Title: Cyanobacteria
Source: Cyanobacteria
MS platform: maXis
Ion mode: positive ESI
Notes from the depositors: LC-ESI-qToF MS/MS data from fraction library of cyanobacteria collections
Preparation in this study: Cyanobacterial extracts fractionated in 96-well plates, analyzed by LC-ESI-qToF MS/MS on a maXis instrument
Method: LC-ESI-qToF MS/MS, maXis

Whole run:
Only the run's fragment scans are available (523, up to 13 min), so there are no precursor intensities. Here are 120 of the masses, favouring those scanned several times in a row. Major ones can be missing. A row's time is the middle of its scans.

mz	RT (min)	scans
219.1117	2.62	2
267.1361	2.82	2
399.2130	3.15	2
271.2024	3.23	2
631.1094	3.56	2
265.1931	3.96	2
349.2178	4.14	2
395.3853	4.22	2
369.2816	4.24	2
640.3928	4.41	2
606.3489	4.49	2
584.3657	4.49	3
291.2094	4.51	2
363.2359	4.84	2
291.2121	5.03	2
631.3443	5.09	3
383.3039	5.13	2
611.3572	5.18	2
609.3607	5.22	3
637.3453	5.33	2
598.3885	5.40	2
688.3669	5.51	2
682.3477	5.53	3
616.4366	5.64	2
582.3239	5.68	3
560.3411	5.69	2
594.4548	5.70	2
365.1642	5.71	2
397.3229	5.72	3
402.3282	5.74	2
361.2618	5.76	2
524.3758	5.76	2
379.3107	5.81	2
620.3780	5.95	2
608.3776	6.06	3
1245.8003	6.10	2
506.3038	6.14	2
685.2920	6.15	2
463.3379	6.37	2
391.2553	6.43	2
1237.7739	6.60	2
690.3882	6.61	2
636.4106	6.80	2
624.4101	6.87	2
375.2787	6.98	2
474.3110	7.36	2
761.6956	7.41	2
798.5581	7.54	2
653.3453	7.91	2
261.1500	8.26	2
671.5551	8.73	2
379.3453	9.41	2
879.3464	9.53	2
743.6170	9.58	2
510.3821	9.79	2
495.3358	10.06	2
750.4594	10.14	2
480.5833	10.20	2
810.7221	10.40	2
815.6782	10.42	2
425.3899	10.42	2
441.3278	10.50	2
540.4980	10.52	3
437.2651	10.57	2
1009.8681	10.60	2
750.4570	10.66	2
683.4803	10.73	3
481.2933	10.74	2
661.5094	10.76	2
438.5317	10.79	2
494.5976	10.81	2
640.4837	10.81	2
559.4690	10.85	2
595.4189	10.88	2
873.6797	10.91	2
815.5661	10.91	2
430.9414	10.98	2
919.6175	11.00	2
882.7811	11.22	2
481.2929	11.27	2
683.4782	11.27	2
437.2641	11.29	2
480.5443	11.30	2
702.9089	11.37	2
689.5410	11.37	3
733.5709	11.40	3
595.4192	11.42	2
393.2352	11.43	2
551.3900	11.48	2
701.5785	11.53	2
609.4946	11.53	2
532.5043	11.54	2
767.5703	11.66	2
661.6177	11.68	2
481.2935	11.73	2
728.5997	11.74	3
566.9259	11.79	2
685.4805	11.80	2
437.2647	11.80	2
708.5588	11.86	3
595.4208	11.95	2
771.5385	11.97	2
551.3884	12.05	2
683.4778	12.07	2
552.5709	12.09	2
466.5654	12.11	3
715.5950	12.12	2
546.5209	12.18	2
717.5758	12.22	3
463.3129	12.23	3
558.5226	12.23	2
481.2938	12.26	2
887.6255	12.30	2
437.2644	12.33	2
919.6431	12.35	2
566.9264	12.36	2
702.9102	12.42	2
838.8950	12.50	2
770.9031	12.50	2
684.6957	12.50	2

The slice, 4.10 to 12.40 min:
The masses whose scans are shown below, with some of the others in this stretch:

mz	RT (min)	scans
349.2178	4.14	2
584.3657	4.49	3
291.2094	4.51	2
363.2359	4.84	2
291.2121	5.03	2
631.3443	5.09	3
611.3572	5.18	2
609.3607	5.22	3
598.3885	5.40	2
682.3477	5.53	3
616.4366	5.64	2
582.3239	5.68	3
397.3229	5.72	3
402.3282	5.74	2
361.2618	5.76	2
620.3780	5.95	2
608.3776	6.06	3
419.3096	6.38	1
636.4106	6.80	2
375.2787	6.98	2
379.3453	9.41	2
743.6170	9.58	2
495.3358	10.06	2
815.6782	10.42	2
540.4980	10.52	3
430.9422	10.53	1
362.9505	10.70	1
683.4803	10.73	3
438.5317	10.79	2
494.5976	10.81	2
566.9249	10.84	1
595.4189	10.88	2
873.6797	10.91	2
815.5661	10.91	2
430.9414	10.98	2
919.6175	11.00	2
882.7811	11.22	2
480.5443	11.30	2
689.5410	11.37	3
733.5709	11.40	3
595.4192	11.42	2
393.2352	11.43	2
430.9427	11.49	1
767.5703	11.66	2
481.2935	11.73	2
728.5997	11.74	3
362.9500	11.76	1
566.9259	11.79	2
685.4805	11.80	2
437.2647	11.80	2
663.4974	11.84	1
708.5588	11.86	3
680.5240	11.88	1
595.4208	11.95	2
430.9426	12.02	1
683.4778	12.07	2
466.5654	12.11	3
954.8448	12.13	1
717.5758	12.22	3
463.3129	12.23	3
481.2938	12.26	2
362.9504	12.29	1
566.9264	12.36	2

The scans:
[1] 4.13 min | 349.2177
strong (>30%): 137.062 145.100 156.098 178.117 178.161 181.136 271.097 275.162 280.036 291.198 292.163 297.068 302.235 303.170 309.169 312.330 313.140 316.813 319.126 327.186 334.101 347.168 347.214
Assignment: Best ion formula, uncertain: C22H30NaO2+. This ion alone may not settle the call.

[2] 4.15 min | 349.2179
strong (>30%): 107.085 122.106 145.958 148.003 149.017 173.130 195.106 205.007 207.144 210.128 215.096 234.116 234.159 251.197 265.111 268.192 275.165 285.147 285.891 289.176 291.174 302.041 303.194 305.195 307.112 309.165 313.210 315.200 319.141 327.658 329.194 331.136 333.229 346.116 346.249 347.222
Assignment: Best ion formula, uncertain: C22H30NaO2+. This ion alone may not settle the call.

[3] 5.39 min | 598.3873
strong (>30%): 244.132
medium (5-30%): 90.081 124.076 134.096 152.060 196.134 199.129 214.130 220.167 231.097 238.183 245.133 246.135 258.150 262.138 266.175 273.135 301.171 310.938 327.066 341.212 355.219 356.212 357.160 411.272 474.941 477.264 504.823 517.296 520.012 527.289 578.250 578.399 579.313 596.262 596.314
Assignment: Best ion formula, uncertain: C30H57NNaO9+. This ion alone may not settle the call.
Peak formulas, by exact mass: 273.135 C13H21O6+; 258.150 C16H20NO2+; 199.129 C9H20NaO3+; 196.134 C11H18NO2+; 134.096 C9H12N+; 124.076 C7H10NO+

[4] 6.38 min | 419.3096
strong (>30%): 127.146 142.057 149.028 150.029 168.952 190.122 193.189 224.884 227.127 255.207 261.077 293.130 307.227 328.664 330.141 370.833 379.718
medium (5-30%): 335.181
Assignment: Best ion formula, uncertain: C24H44NaO4+. This ion alone may not settle the call.

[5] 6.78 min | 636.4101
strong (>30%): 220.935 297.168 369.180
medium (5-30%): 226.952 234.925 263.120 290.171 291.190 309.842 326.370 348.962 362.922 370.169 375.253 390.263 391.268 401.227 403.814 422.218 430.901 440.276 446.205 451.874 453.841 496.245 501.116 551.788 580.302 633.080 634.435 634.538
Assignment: Best ion formula, uncertain: C36H60Cl2N3O2+. This ion alone may not settle the call.

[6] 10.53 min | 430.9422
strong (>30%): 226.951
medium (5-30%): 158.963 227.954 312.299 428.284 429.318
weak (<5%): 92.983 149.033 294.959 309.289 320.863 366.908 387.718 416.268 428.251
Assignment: Reads as inorganic or metal-containing ion. A better scan would help confirm this.

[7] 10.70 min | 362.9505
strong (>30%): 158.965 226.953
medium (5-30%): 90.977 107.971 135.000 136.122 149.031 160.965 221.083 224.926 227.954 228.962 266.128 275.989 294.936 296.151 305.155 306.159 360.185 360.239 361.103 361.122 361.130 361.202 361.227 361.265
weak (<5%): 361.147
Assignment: Reads as inorganic or metal-containing ion. A better scan would help confirm this.

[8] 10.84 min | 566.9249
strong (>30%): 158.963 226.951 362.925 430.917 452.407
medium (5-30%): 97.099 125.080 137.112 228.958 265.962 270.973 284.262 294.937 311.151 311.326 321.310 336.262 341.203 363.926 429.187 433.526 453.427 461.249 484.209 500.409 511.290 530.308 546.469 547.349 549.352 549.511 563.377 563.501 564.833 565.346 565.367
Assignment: Reads as inorganic or metal-containing ion. A better scan would help confirm this.

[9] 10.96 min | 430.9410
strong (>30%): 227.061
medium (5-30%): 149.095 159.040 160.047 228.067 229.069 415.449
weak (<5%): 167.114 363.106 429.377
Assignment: Reads as inorganic or metal-containing ion. A better scan would help confirm this.

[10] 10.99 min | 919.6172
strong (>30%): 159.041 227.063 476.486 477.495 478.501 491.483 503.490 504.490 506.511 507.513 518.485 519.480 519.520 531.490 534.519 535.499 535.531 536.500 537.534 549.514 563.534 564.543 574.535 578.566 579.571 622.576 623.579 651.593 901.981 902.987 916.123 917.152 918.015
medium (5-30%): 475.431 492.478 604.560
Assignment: Best ion formula, uncertain: C56H85O10+. What was isolated is the M+2 isotope of that ion.

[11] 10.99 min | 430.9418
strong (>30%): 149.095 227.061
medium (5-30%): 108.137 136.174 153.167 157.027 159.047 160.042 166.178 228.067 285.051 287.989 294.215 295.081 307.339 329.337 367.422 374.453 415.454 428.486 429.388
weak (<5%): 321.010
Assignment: Reads as inorganic or metal-containing ion. A better scan would help confirm this.

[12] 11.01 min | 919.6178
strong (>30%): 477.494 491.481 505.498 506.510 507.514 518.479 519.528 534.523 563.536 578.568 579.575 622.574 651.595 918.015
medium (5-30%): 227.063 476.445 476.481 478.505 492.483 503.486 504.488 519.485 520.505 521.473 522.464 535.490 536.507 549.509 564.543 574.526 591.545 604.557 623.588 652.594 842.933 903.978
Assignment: Best ion formula, uncertain: C56H85O10+. What was isolated is the M+2 isotope of that ion.

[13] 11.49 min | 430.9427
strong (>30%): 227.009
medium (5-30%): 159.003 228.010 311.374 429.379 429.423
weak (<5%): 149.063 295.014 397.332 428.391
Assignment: Reads as inorganic or metal-containing ion. A better scan would help confirm this.

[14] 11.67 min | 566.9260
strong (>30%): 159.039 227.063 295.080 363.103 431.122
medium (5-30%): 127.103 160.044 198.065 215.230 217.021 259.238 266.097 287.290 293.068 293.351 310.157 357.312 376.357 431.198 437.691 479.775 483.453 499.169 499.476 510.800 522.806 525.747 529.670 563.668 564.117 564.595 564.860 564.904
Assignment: Reads as inorganic or metal-containing ion. A better scan would help confirm this.

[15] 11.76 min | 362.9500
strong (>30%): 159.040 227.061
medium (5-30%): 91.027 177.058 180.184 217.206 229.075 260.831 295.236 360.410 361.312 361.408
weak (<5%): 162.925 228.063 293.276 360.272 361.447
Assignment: Reads as inorganic or metal-containing ion. A better scan would help confirm this.

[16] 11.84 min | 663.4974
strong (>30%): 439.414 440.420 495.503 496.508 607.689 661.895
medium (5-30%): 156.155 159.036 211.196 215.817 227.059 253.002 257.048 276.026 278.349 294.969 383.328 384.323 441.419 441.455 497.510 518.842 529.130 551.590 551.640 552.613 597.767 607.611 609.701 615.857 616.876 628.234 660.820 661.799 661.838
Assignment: Best ion formula, uncertain: C36H72O8P+.

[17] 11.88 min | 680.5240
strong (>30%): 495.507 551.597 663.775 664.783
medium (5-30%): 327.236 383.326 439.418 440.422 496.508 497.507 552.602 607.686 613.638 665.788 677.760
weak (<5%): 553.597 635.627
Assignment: Reads as inorganic or metal-containing ion.

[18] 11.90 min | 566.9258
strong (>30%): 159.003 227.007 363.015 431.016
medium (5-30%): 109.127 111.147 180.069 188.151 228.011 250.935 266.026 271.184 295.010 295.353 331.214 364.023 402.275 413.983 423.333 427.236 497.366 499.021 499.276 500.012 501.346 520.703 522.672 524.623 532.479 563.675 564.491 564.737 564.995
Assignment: Reads as inorganic or metal-containing ion. A better scan would help confirm this.

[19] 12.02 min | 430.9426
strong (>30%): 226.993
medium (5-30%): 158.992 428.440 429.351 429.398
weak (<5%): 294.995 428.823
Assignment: Reads as inorganic or metal-containing ion. A better scan would help confirm this.

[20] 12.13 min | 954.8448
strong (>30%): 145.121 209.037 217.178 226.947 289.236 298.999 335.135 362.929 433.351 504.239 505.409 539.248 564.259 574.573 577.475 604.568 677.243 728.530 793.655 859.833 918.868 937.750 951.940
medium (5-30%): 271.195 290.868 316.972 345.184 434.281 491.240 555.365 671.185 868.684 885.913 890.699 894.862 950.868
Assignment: Best ion formula, uncertain: C61H112NO6+.

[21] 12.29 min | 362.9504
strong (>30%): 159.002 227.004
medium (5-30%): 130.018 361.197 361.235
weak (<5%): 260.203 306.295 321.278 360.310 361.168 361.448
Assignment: Reads as inorganic or metal-containing ion. A better scan would help confirm this.

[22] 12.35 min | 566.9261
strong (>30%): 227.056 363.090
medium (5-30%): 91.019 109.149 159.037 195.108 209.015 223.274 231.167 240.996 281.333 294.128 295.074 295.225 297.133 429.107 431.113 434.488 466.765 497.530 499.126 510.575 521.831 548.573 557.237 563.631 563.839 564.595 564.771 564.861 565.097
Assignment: Reads as inorganic or metal-containing ion. A better scan would help confirm this.

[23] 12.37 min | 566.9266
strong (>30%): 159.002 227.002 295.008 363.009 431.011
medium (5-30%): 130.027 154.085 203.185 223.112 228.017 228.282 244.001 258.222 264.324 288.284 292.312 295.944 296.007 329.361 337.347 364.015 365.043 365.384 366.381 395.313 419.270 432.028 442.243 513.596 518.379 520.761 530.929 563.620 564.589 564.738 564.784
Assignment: Reads as inorganic or metal-containing ion. A better scan would help confirm this.

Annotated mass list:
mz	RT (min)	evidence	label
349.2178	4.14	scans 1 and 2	tentatively C22H30NaO2+
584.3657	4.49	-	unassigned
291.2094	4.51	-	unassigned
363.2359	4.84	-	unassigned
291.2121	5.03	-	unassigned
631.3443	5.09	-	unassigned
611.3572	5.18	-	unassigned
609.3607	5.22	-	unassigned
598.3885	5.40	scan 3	tentatively C30H57NNaO9+
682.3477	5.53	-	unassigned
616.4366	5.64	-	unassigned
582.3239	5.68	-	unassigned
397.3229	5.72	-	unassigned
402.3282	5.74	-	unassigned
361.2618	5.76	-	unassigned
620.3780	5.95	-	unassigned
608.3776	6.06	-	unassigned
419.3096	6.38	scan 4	tentatively C24H44NaO4+
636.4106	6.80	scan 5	tentatively C36H60Cl2N3O2+
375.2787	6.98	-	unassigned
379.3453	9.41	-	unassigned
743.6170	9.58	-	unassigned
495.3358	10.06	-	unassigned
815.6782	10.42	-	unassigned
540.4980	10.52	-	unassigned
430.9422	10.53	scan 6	probably an inorganic or metal-containing ion
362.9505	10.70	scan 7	probably an inorganic or metal-containing ion
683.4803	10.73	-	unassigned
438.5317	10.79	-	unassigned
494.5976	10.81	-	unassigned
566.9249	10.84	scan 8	probably an inorganic or metal-containing ion
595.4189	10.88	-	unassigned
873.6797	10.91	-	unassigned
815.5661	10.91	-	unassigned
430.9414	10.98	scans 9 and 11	probably an inorganic or metal-containing ion
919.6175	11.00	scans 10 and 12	perhaps an isotope peak of C56H85O10+
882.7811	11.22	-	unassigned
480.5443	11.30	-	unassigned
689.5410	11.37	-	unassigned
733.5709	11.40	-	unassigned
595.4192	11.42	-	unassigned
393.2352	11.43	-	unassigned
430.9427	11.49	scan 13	probably an inorganic or metal-containing ion
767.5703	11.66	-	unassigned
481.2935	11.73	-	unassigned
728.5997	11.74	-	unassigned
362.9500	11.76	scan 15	probably an inorganic or metal-containing ion
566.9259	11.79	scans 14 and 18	probably an inorganic or metal-containing ion
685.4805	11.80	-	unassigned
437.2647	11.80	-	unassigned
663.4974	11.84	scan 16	tentatively C36H72O8P+
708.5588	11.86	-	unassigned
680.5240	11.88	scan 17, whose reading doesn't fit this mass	unassigned
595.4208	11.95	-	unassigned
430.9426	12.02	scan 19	probably an inorganic or metal-containing ion
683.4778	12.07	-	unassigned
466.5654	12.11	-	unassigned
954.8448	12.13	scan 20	tentatively C61H112NO6+
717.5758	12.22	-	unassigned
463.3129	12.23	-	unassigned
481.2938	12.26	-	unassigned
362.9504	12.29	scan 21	probably an inorganic or metal-containing ion
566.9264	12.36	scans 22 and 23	probably an inorganic or metal-containing ion